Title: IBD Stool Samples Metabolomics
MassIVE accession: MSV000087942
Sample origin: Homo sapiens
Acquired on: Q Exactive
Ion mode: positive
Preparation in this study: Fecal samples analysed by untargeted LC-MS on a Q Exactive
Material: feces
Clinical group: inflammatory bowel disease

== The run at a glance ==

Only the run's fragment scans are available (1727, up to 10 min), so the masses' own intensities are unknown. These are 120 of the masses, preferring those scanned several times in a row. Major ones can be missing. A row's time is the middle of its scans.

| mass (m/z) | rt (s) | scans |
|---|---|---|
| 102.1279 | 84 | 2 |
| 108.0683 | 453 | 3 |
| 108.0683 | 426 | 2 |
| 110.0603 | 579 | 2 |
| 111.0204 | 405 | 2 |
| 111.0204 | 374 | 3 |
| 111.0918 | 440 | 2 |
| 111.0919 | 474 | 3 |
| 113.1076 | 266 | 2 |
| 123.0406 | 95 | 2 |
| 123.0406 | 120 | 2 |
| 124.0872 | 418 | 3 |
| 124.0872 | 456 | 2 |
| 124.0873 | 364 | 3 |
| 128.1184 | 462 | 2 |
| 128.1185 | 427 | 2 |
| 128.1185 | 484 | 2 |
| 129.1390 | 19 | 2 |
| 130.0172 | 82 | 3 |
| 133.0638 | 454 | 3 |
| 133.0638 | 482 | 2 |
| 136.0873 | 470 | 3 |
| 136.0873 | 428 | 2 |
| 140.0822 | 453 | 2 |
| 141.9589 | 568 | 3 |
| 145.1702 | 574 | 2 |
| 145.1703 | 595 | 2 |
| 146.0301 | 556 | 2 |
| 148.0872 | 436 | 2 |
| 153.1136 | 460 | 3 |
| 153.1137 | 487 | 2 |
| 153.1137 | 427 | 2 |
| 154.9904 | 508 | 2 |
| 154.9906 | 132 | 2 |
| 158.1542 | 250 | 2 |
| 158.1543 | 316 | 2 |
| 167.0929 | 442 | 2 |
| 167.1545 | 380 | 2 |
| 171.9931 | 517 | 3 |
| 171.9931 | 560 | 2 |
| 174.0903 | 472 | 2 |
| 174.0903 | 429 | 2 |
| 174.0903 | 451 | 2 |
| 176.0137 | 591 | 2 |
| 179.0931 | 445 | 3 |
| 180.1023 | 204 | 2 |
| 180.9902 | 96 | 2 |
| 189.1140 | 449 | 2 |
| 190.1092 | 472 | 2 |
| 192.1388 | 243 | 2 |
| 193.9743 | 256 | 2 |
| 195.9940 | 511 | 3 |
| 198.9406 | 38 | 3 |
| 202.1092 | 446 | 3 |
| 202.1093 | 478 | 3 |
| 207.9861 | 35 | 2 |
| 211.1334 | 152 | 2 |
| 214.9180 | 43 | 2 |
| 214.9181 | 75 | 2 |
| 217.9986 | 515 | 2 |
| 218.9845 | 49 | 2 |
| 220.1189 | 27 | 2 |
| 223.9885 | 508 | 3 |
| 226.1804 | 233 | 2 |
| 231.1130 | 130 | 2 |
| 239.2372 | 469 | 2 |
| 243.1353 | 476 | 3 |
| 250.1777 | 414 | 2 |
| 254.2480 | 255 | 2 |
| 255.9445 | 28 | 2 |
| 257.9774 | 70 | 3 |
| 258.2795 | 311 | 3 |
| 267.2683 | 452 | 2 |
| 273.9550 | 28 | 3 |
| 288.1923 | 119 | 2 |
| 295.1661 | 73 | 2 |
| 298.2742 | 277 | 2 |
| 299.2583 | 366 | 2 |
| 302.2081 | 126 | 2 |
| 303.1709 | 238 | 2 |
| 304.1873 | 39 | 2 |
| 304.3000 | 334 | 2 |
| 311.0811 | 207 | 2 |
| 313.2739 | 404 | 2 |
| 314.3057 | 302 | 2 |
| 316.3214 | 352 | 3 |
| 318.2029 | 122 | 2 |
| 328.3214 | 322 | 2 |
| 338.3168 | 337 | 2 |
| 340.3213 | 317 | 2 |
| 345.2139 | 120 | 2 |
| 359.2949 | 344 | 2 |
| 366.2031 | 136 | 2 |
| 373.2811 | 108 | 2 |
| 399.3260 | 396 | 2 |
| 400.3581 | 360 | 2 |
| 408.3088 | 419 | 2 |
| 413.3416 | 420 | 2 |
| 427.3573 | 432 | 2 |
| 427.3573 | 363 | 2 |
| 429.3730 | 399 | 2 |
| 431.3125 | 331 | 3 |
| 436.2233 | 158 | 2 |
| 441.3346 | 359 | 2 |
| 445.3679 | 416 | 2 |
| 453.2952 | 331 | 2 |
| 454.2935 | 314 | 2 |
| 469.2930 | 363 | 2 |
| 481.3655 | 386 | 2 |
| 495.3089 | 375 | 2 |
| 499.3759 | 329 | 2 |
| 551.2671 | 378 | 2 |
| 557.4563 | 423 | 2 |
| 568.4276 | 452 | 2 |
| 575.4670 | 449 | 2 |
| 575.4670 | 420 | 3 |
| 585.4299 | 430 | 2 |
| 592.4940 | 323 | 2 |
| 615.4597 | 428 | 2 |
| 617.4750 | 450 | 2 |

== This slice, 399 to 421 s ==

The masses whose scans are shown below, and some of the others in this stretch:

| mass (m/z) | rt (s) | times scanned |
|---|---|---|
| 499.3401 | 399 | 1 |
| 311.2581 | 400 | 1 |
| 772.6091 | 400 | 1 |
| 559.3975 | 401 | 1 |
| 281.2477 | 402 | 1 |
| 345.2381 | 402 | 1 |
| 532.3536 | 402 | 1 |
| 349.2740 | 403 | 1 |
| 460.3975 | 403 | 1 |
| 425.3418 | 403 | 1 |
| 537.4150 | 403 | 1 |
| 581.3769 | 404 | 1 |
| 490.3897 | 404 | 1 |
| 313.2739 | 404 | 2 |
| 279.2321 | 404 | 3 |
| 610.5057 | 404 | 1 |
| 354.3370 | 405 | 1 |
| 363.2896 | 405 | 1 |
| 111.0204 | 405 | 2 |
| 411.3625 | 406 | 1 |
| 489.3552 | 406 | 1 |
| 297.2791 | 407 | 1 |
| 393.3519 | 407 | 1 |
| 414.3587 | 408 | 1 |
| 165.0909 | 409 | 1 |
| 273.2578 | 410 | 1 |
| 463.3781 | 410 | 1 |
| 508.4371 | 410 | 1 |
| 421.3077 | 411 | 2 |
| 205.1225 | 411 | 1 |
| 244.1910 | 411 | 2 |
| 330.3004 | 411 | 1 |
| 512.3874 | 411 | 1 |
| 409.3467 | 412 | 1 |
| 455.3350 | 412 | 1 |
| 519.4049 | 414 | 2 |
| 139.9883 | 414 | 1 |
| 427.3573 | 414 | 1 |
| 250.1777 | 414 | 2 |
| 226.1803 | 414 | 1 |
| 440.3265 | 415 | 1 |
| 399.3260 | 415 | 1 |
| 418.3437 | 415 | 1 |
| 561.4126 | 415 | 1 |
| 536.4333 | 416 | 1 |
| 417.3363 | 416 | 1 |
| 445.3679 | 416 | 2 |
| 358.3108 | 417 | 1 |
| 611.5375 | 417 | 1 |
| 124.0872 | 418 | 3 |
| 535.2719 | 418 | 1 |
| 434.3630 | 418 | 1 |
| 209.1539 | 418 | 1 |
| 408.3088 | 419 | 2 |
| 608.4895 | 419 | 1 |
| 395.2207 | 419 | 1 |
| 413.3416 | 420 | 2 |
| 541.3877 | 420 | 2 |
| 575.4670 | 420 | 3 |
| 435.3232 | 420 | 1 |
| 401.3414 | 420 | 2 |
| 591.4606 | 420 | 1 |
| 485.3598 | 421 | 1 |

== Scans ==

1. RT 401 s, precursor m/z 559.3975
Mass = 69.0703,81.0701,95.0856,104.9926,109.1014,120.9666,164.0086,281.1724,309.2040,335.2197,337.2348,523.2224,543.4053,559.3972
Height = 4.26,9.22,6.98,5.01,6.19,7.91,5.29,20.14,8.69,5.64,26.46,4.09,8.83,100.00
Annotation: Best ion formula, uncertain: C32H56NaO6+.
Annotated peaks:
559.3972: C32H56NaO6+ (precursor)
337.2348: C18H34NaO4+
335.2197: C18H32NaO4+
309.2040: C16H30NaO4+
281.1724: C14H26NaO4+
164.0086: C6H5NaO4+•
109.1014: C8H13+
95.0856: C7H11+
81.0701: C6H9+
69.0703: C5H9+

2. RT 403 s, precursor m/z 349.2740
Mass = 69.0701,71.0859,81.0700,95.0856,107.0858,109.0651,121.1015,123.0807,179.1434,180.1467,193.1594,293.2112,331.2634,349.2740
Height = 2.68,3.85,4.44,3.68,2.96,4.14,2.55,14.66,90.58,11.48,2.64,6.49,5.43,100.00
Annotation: Tentatively 12,15-Epoxy-13,14-dimethyleicosa-10,12,14-trienoic acid, CCCCCc1oc(C=CCCCCCCCCC(=O)O)c(C)c1C or a related isomer (C22H36O3, [M+H]+).
Possible structures for C22H36O3 [M+H]+ (probability):
12,15-Epoxy-13,14-dimethyleicosa-10,12,14-trienoic acid, CCCCCc1oc(C=CCCCCCCCCC(=O)O)c(C)c1C (30%)
10-(4-octylfuran-3-yl)dec-8-enoic acid, CCCCCCCCc1cocc1CC=CCCCCCCC(=O)O (4%)
none of these (66%)
Annotated peaks:
349.2740: C22H37O3+ (precursor)
331.2634: C22H35O2+
293.2112: C18H29O3+
179.1434: C12H19O+
123.0807: C8H11O+
109.0651: C7H9O+
95.0856: C7H11+
81.0700: C6H9+
71.0859: C5H11+

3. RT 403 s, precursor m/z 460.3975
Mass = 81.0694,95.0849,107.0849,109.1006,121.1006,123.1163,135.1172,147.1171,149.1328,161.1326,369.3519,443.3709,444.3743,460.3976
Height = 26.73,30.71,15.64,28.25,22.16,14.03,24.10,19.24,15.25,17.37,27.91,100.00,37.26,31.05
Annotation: Best ion formula, uncertain: C30H54NS+.
Annotated peaks:
460.3976: C30H54NS+ (precursor)
443.3709: C30H51S+
369.3519: C27H45+
161.1326: C12H17+
149.1328: C11H17+
147.1171: C11H15+
135.1172: C10H15+
123.1163: C9H15+
121.1006: C9H13+
109.1006: C8H13+
107.0849: C8H11+
95.0849: C7H11+
81.0694: C6H9+

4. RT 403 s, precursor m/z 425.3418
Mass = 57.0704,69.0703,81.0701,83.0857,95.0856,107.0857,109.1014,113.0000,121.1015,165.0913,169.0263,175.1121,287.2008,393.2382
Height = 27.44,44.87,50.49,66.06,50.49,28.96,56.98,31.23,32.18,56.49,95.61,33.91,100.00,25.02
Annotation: Best ion formula, uncertain: C29H45O2+.
Possible structures for C29H44O2 [M+H]+ (probability):
stigmasta-4,22-diene-3,6-dione, CCC(C=CC(C)C1CCC2C3CC(=O)C4=CC(=O)CCC4(C)C3CCC12C)C(C)C (19%)
C=C(C)C(C=CC(C)C1CCC2C3C(=O)C=C4CC(O)CCC4(C)C3CCC12C)CC (7%)
none of these (74%)
Annotated peaks:
287.2008: C19H27O2+
175.1121: C12H15O+
165.0913: C10H13O2+
121.1015: C9H13+
109.1014: C8H13+
107.0857: C8H11+
95.0856: C7H11+
83.0857: C6H11+
81.0701: C6H9+
69.0703: C5H9+
57.0704: C4H9+

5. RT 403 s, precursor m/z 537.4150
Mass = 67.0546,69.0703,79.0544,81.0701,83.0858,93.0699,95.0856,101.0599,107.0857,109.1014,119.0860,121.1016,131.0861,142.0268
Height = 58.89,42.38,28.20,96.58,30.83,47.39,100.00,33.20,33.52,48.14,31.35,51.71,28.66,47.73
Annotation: Best formula C32H56O6 as [M+H]+; not identified further.
Annotated peaks:
142.0268: C6H6O4+•
131.0861: C10H11+
121.1016: C9H13+
119.0860: C9H11+
109.1014: C8H13+
107.0857: C8H11+
101.0599: C5H9O2+
95.0856: C7H11+
93.0699: C7H9+
83.0858: C6H11+
81.0701: C6H9+
79.0544: C6H7+
69.0703: C5H9+
67.0546: C5H7+

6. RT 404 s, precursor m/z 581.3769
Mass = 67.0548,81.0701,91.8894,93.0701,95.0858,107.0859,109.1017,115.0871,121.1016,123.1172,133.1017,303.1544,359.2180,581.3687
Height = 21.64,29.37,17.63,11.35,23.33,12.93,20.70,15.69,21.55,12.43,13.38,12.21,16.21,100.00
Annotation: Elutes with scan 5, and together they fit one molecule, C32H56O6, as [M+H]+ there and [M+2Na-H]+ here. Going by this scan only: Small ions: 133.1017 C10H13+, 123.1172 C9H15+, 121.1016 C9H13+, 115.0871 C5H11N2O+, 109.1017 C8H13+, 107.0859 C8H11+, 95.0858 C7H11+, 93.0701 C7H9+, 81.0701 C6H9+, 67.0548 C5H7+. Formula: undetermined. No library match.

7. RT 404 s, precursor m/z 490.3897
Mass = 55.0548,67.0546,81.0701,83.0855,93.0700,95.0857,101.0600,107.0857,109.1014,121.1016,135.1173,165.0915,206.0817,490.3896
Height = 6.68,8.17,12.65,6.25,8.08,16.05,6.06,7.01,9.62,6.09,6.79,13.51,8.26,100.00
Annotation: Ion formula C30H52NO4+; adduct and structure open.
Annotated peaks:
490.3896: C30H52NO4+ (precursor)
206.0817: C11H12NO3+
165.0915: C10H13O2+
135.1173: C10H15+
121.1016: C9H13+
109.1014: C8H13+
107.0857: C8H11+
101.0600: C5H9O2+
95.0857: C7H11+
93.0700: C7H9+
83.0855: C6H11+
81.0701: C6H9+
67.0546: C5H7+
55.0548: C4H7+

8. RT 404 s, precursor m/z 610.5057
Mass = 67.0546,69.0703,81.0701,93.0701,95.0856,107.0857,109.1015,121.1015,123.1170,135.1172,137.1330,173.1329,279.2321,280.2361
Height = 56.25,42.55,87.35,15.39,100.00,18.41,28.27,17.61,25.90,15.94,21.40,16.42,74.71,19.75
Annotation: A weak lead: FA 36:4;O4, C36H64O6, [M+NH4]+.
Annotated peaks:
279.2321: C18H31O2+
173.1329: C13H17+
137.1330: C10H17+
135.1172: C10H15+
123.1170: C9H15+
121.1015: C9H13+
109.1015: C8H13+
107.0857: C8H11+
95.0856: C7H11+
93.0701: C7H9+
81.0701: C6H9+
69.0703: C5H9+
67.0546: C5H7+

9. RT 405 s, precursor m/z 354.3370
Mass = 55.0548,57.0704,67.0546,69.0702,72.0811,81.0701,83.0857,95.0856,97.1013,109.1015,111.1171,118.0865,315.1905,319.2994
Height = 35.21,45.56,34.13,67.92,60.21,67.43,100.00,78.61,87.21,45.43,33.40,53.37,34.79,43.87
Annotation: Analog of FA 22:1 amide; mass difference +15.9949, +O. Formula C22H43NO2, [M+H]+. Treat the relationship as a lead only.
Annotated peaks:
319.2994: C22H39O+
111.1171: C8H15+
109.1015: C8H13+
97.1013: C7H13+
95.0856: C7H11+
83.0857: C6H11+
81.0701: C6H9+
69.0702: C5H9+
67.0546: C5H7+
57.0704: C4H9+
55.0548: C4H7+

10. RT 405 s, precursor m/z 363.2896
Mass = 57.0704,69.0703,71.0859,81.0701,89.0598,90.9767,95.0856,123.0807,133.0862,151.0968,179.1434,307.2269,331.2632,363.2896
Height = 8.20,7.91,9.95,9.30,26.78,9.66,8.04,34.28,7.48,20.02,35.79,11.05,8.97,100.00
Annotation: Neutral losses: CH4O to 331.2632, C4H8 to 307.2269. Small ions: 151.0968 C6H15O4+, 133.0862 C6H13O3+, 123.0807 C8H11O+, 95.0856 C7H11+, 89.0598 C4H9O2+, 81.0701 C6H9+, 71.0859 C5H11+, 69.0703 C5H9+, 57.0704 C4H9+. Commonly read as 133.0862 (polyethylene glycol unit), 89.0598 (polyethylene glycol unit), though other structures fit. Formula: undetermined. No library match. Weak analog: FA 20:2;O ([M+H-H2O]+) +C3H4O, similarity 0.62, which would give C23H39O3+.

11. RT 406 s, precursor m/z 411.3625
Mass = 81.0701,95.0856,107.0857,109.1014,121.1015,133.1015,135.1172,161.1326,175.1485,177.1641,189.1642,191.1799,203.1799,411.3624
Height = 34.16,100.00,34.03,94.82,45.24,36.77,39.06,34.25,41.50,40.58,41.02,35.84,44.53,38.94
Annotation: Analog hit: Beta-Boswellic acid | CC1CCC2(C)CCC3(C)C(=CCC4C5(C)CCC(O)C(C)(C(=O)O)C5CCC43C)C2C1C | [M+H-H2O]+ | delta -27.9949 | -CO. Ion formula C29H47O+. The scaffold is a hypothesis.
Annotated peaks:
411.3624: C29H47O+ (precursor)
203.1799: C15H23+
191.1799: C14H23+
189.1642: C14H21+
177.1641: C13H21+
175.1485: C13H19+
161.1326: C12H17+
135.1172: C10H15+
133.1015: C10H13+
121.1015: C9H13+
109.1014: C8H13+
107.0857: C8H11+
95.0856: C7H11+
81.0701: C6H9+

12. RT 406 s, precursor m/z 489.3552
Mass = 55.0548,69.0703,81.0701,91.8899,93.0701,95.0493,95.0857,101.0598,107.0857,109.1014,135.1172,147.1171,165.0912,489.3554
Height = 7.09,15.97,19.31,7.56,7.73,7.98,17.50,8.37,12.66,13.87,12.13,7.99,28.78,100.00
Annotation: Small ions: 147.1171 C11H15+, 135.1172 C10H15+, 109.1014 C8H13+, 107.0857 C8H11+, 101.0598 C5H9O2+, 95.0857 C7H11+, 95.0493 C6H7O+, 93.0701 C7H9+, 81.0701 C6H9+, 69.0703 C5H9+, 55.0548 C4H7+. Candidate ion formulas, none certain: C28H50NaO5+ 0.08. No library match.

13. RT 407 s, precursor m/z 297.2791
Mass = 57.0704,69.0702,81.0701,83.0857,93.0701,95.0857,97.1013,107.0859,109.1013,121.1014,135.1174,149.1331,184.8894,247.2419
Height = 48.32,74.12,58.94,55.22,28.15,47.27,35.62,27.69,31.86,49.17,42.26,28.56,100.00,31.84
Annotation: Ion formula C19H37O2+; adduct and structure open.
Annotated peaks:
247.2419: C18H31+
149.1331: C11H17+
135.1174: C10H15+
121.1014: C9H13+
109.1013: C8H13+
107.0859: C8H11+
97.1013: C7H13+
95.0857: C7H11+
93.0701: C7H9+
83.0857: C6H11+
81.0701: C6H9+
69.0702: C5H9+
57.0704: C4H9+

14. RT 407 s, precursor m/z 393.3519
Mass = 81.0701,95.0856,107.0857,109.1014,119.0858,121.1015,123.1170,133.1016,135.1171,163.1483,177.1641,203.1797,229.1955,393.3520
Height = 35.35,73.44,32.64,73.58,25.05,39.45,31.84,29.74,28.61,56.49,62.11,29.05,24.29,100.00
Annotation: Ion formula C29H45+; adduct and structure open.
Annotated peaks:
393.3520: C29H45+ (precursor)
229.1955: C17H25+
203.1797: C15H23+
177.1641: C13H21+
163.1483: C12H19+
135.1171: C10H15+
133.1016: C10H13+
123.1170: C9H15+
121.1015: C9H13+
119.0858: C9H11+
109.1014: C8H13+
107.0857: C8H11+
95.0856: C7H11+
81.0701: C6H9+

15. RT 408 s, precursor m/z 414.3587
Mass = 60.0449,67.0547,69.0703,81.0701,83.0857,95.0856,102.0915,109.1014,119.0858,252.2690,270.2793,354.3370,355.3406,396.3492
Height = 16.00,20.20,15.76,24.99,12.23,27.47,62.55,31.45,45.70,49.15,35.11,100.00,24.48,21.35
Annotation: Ion formula C24H48NO4+; adduct and structure open.
Annotated peaks:
396.3492: C24H46NO3+
354.3370: C22H44NO2+
270.2793: C17H36NO+
252.2690: C17H34N+
119.0858: C9H11+
109.1014: C8H13+
102.0915: C5H12NO+
95.0856: C7H11+
83.0857: C6H11+
81.0701: C6H9+
69.0703: C5H9+
67.0547: C5H7+
60.0449: C2H6NO+

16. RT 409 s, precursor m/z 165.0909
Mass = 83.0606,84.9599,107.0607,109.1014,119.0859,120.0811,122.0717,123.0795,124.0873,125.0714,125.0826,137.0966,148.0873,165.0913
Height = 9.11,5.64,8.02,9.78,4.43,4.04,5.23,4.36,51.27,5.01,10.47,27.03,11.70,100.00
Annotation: C10H13O2+; most likely C10H12O2 as [M+H]+. No structure assigned.

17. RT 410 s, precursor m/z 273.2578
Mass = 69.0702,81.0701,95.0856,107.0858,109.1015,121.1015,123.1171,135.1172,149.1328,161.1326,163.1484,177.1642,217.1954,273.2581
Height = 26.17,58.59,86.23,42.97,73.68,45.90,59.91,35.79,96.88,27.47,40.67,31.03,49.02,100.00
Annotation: Ion formula C20H33+; adduct and structure open.
Annotated peaks:
273.2581: C20H33+ (precursor)
217.1954: C16H25+
177.1642: C13H21+
163.1484: C12H19+
161.1326: C12H17+
149.1328: C11H17+
135.1172: C10H15+
123.1171: C9H15+
121.1015: C9H13+
109.1015: C8H13+
107.0858: C8H11+
95.0856: C7H11+
81.0701: C6H9+
69.0702: C5H9+

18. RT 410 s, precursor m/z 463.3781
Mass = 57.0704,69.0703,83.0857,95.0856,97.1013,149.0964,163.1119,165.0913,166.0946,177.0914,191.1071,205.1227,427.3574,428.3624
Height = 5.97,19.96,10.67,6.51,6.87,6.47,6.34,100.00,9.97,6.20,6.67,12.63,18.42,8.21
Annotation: Tentatively Cc1c(C)c2c(c(C)c1O)CCC(C)(CCCC(C)CCCC(C)(O)CCCC(C)(C)O)O2 or a related isomer (C29H50O4, [M+H]+). Likely class: Prenol lipids.
Possible structures for C29H50O4 [M+H]+ (probability):
Cc1c(C)c2c(c(C)c1O)CCC(C)(CCCC(C)CCCC(C)(O)CCCC(C)(C)O)O2 (15%)
Cc1c(C)c2c(c(C)c1O)CCC(C)(CCCC(C)CC(O)CC(C)CCCC(C)(C)O)O2 (5%)
none of these (80%)
Annotated peaks:
427.3574: C29H47O2+
205.1227: C13H17O2+
191.1071: C12H15O2+
177.0914: C11H13O2+
165.0913: C10H13O2+
163.1119: C11H15O+
149.0964: C10H13O+
97.1013: C7H13+
95.0856: C7H11+
83.0857: C6H11+
69.0703: C5H9+
57.0704: C4H9+

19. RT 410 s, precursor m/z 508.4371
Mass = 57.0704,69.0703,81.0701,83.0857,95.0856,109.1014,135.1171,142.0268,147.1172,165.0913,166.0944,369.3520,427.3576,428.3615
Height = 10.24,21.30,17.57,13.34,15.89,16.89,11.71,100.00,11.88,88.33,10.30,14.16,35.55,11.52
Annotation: Best ion formula, uncertain: C31H58NO4+. A better scan would help confirm this.
Annotated peaks:
427.3576: C29H47O2+
165.0913: C10H13O2+
147.1172: C11H15+
142.0268: C6H6O4+•
135.1171: C10H15+
109.1014: C8H13+
95.0856: C7H11+
83.0857: C6H11+
81.0701: C6H9+
69.0703: C5H9+
57.0704: C4H9+

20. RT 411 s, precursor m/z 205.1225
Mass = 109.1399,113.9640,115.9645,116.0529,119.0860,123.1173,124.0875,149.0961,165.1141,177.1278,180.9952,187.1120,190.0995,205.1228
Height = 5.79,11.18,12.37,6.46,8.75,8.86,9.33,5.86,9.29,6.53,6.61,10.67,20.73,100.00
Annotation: Best ion formula, uncertain: C13H17O2+.

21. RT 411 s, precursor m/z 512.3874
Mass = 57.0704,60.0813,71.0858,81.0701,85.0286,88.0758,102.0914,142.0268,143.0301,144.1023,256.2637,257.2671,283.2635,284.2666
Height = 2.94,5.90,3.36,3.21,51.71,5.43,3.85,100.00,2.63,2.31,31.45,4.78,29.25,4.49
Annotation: Small ions: 88.0758 C4H10NO+, 85.0286 C4H5O2+, 60.0813 C3H10N+. Commonly read as 85.0286 (the acylcarnitine marker), though other structures fit. Formula: undetermined. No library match.

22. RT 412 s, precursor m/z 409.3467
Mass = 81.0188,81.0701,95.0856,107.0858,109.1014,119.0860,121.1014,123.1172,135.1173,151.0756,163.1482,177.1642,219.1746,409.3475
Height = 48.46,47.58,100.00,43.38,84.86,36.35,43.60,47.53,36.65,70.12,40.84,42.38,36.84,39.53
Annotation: Ion formula C29H45O+; adduct and structure open.
Possible structures (probability):
24-Norursa-3,12-dien-11-one, CC1=CCCC2(C)C1CCC1(C)C2C(=O)C=C2C3C(C)C(C)CCC3(C)CCC21C as [M+H]+ (18%)
CC1CCC2(C)C(=O)C=C3C(CCC4C3(C)CCC3C(C)(C)C(O)CCC43C)C2C1C as [M+H-H2O]+ (4%)
CC1(C)CCC2(O)CCC3(C)C(=CCC4C5(C)CCC(=O)C(C)(C)C5CCC43C)C2C1 as [M+H-H2O]+ (3%)
none of these (75%)
Annotated peaks:
409.3475: C29H45O+ (precursor)
219.1746: C15H23O+
177.1642: C13H21+
163.1482: C12H19+
135.1173: C10H15+
123.1172: C9H15+
121.1014: C9H13+
119.0860: C9H11+
109.1014: C8H13+
107.0858: C8H11+
95.0856: C7H11+
81.0701: C6H9+

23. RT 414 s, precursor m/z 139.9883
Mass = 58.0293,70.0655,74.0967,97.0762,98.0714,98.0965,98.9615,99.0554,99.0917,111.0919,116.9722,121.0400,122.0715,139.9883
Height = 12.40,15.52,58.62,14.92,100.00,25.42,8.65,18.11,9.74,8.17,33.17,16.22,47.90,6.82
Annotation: Formula: undetermined. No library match.

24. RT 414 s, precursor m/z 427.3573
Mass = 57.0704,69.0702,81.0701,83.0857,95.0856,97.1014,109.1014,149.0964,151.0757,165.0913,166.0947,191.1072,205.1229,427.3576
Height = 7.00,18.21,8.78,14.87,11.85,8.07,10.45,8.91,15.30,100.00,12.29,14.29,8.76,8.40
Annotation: Appears at about the same time as scan 18, and together they fit one molecule, C29H50O4, as [M+H]+ there and [M+H-2H2O]+ here. The ion is then C29H47O2+.
Annotated peaks:
427.3576: C29H47O2+ (precursor)
205.1229: C13H17O2+
191.1072: C12H15O2+
165.0913: C10H13O2+
151.0757: C9H11O2+
149.0964: C10H13O+
109.1014: C8H13+
97.1014: C7H13+
95.0856: C7H11+
83.0857: C6H11+
81.0701: C6H9+
69.0702: C5H9+
57.0704: C4H9+

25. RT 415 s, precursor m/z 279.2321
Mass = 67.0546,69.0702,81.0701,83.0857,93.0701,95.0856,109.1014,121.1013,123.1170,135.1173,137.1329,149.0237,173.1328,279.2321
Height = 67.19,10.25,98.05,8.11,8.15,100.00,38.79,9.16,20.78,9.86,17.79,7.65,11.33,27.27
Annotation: Ion formula C18H31O2+; adduct and structure open.
Annotated peaks:
279.2321: C18H31O2+ (precursor)
137.1329: C10H17+
135.1173: C10H15+
123.1170: C9H15+
121.1013: C9H13+
109.1014: C8H13+
95.0856: C7H11+
93.0701: C7H9+
83.0857: C6H11+
81.0701: C6H9+
69.0702: C5H9+
67.0546: C5H7+

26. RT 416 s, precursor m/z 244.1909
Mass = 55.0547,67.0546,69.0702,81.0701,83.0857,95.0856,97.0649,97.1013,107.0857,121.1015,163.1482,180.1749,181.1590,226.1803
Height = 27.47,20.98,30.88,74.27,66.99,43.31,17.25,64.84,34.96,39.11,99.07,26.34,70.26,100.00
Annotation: Ion formula C13H26NO3+; adduct and structure open. Likely class: Fatty Acyls.
Annotated peaks:
226.1803: C13H24NO2+
181.1590: C12H21O+
180.1749: C12H22N+
163.1482: C12H19+
121.1015: C9H13+
107.0857: C8H11+
97.1013: C7H13+
97.0649: C6H9O+
95.0856: C7H11+
83.0857: C6H11+
81.0701: C6H9+
69.0702: C5H9+
67.0546: C5H7+
55.0547: C4H7+

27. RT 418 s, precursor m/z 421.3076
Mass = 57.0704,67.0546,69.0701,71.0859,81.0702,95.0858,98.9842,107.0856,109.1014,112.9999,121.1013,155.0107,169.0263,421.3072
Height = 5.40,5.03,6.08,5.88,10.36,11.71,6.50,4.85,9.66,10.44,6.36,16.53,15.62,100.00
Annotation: Ion formula C27H42NaO2+; adduct and structure open. This ion alone may not settle the call.
Annotated peaks:
421.3072: C27H42NaO2+ (precursor)
169.0263: C9H6NaO2+
121.1013: C9H13+
109.1014: C8H13+
107.0856: C8H11+
95.0858: C7H11+
81.0702: C6H9+
71.0859: C5H11+
69.0701: C5H9+
67.0546: C5H7+
57.0704: C4H9+

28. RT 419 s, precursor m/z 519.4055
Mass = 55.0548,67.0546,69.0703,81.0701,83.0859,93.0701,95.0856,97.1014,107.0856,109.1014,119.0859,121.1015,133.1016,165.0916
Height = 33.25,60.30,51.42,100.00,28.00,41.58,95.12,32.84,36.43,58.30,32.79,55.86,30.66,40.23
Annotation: Ion C32H55O5+; neutral C32H54O5, RDBE 6; structure open.
Annotated peaks:
165.0916: C10H13O2+
133.1016: C10H13+
121.1015: C9H13+
119.0859: C9H11+
109.1014: C8H13+
107.0856: C8H11+
97.1014: C7H13+
95.0856: C7H11+
93.0701: C7H9+
83.0859: C6H11+
81.0701: C6H9+
69.0703: C5H9+
67.0546: C5H7+
55.0548: C4H7+

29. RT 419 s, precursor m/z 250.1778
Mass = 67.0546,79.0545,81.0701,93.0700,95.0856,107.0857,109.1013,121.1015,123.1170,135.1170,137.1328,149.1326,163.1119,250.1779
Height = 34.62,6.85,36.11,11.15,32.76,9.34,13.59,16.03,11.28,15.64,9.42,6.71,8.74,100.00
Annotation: C13H25NNaO2+; most likely C13H25NO2 as [M+Na]+. No structure assigned. This ion alone may not settle the call.
Annotated peaks:
250.1779: C13H25NNaO2+ (precursor)
163.1119: C11H15O+
149.1326: C11H17+
137.1328: C10H17+
135.1170: C10H15+
123.1170: C9H15+
121.1015: C9H13+
109.1013: C8H13+
107.0857: C8H11+
95.0856: C7H11+
93.0700: C7H9+
81.0701: C6H9+
79.0545: C6H7+
67.0546: C5H7+

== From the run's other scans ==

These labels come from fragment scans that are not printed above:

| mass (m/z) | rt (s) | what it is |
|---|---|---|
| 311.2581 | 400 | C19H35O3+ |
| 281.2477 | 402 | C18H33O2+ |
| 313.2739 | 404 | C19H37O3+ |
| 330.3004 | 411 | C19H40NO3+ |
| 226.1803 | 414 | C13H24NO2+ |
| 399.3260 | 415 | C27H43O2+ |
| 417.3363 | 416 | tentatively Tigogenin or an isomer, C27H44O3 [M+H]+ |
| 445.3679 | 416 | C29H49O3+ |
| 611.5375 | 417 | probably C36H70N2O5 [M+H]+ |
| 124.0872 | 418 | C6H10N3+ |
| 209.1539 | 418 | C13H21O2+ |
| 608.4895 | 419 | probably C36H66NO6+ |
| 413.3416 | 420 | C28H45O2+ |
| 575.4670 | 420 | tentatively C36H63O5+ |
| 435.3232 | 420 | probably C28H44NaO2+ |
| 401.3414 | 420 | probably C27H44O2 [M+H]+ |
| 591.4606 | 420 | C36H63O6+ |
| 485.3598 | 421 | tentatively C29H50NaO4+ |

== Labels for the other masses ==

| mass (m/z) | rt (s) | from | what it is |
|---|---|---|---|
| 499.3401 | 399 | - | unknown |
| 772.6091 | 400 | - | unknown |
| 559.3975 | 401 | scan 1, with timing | probably [M+Na]+ of the molecule that gives 537.4150 (C32H56O6) |
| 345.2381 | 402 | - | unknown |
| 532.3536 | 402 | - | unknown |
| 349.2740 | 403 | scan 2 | tentatively 12,15-Epoxy-13,14-dimethyleicosa-10,12,14-trienoic acid or an isomer, C22H36O3 [M+H]+ |
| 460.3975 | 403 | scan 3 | tentatively C30H54NS+ |
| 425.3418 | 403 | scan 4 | tentatively C29H45O2+ |
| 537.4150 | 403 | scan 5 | probably C32H56O6 [M+H]+ |
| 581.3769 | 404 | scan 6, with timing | probably [M+2Na-H]+ of the molecule that gives 537.4150 (C32H56O6) |
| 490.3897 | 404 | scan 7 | C30H52NO4+ |
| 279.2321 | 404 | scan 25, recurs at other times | C18H31O2+ (perhaps background, or a peak's tail) |
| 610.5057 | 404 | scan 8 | tentatively FA 36:4;O4, C36H64O6 [M+NH4]+ |
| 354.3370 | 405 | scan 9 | probably C22H43NO2 [M+H]+ |
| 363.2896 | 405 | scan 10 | unknown |
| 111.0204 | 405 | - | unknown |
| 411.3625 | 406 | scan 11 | C29H47O+ |
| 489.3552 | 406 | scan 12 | unknown |
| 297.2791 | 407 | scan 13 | C19H37O2+ |
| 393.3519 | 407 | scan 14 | C29H45+ |
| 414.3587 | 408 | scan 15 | C24H48NO4+ |
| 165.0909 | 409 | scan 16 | probably C10H12O2 [M+H]+ |
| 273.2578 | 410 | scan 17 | C20H33+ |
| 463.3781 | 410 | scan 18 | tentatively Cc1c(C)c2c(c(C)c1O)CCC(C)(CCCC(C)CCCC(C)(O)CCCC(C)(C)O)O2 or an isomer, C29H50O4 [M+H]+ |
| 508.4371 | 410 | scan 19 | tentatively C31H58NO4+ |
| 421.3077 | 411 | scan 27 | probably C27H42NaO2+ |
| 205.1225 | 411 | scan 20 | tentatively C13H17O2+ |
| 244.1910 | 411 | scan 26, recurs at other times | C13H26NO3+ (perhaps background, or a peak's tail) |
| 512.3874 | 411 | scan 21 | unknown |
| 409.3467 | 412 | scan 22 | C29H45O+ |
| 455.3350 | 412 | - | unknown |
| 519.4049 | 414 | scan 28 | C32H55O5+ |
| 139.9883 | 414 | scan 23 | unknown |
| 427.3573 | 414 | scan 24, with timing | probably [M+H-2H2O]+ of the molecule that gives 463.3781 (C29H50O4) |
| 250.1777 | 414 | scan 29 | probably C13H25NO2 [M+Na]+ |
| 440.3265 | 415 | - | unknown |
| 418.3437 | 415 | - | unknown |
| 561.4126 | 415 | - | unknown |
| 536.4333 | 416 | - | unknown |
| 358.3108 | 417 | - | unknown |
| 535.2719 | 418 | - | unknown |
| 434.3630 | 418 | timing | probably [M+NH4]+ of the molecule that gives 417.3363 (tentatively Tigogenin or an isomer) |
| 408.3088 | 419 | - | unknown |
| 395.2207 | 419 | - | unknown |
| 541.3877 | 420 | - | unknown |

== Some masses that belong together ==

- At 403 s, 3 masses probably come from one molecule, C32H56O6: 537.4150 [M+H]+, 559.3975 [M+Na]+ and 581.3769 [M+2Na-H]+.
- At 410 s, 2 masses probably come from one molecule, tentatively Cc1c(C)c2c(c(C)c1O)CCC(C)(CCCC(C)CCCC(C)(O)CCCC(C)(C)O)O2 or an isomer (C29H50O4): 463.3781 [M+H]+ and 427.3573 [M+H-2H2O]+.
- At 416 s, 2 masses probably come from one molecule, tentatively Tigogenin or an isomer (C27H44O3): 417.3363 [M+H]+ and 434.3630 [M+NH4]+.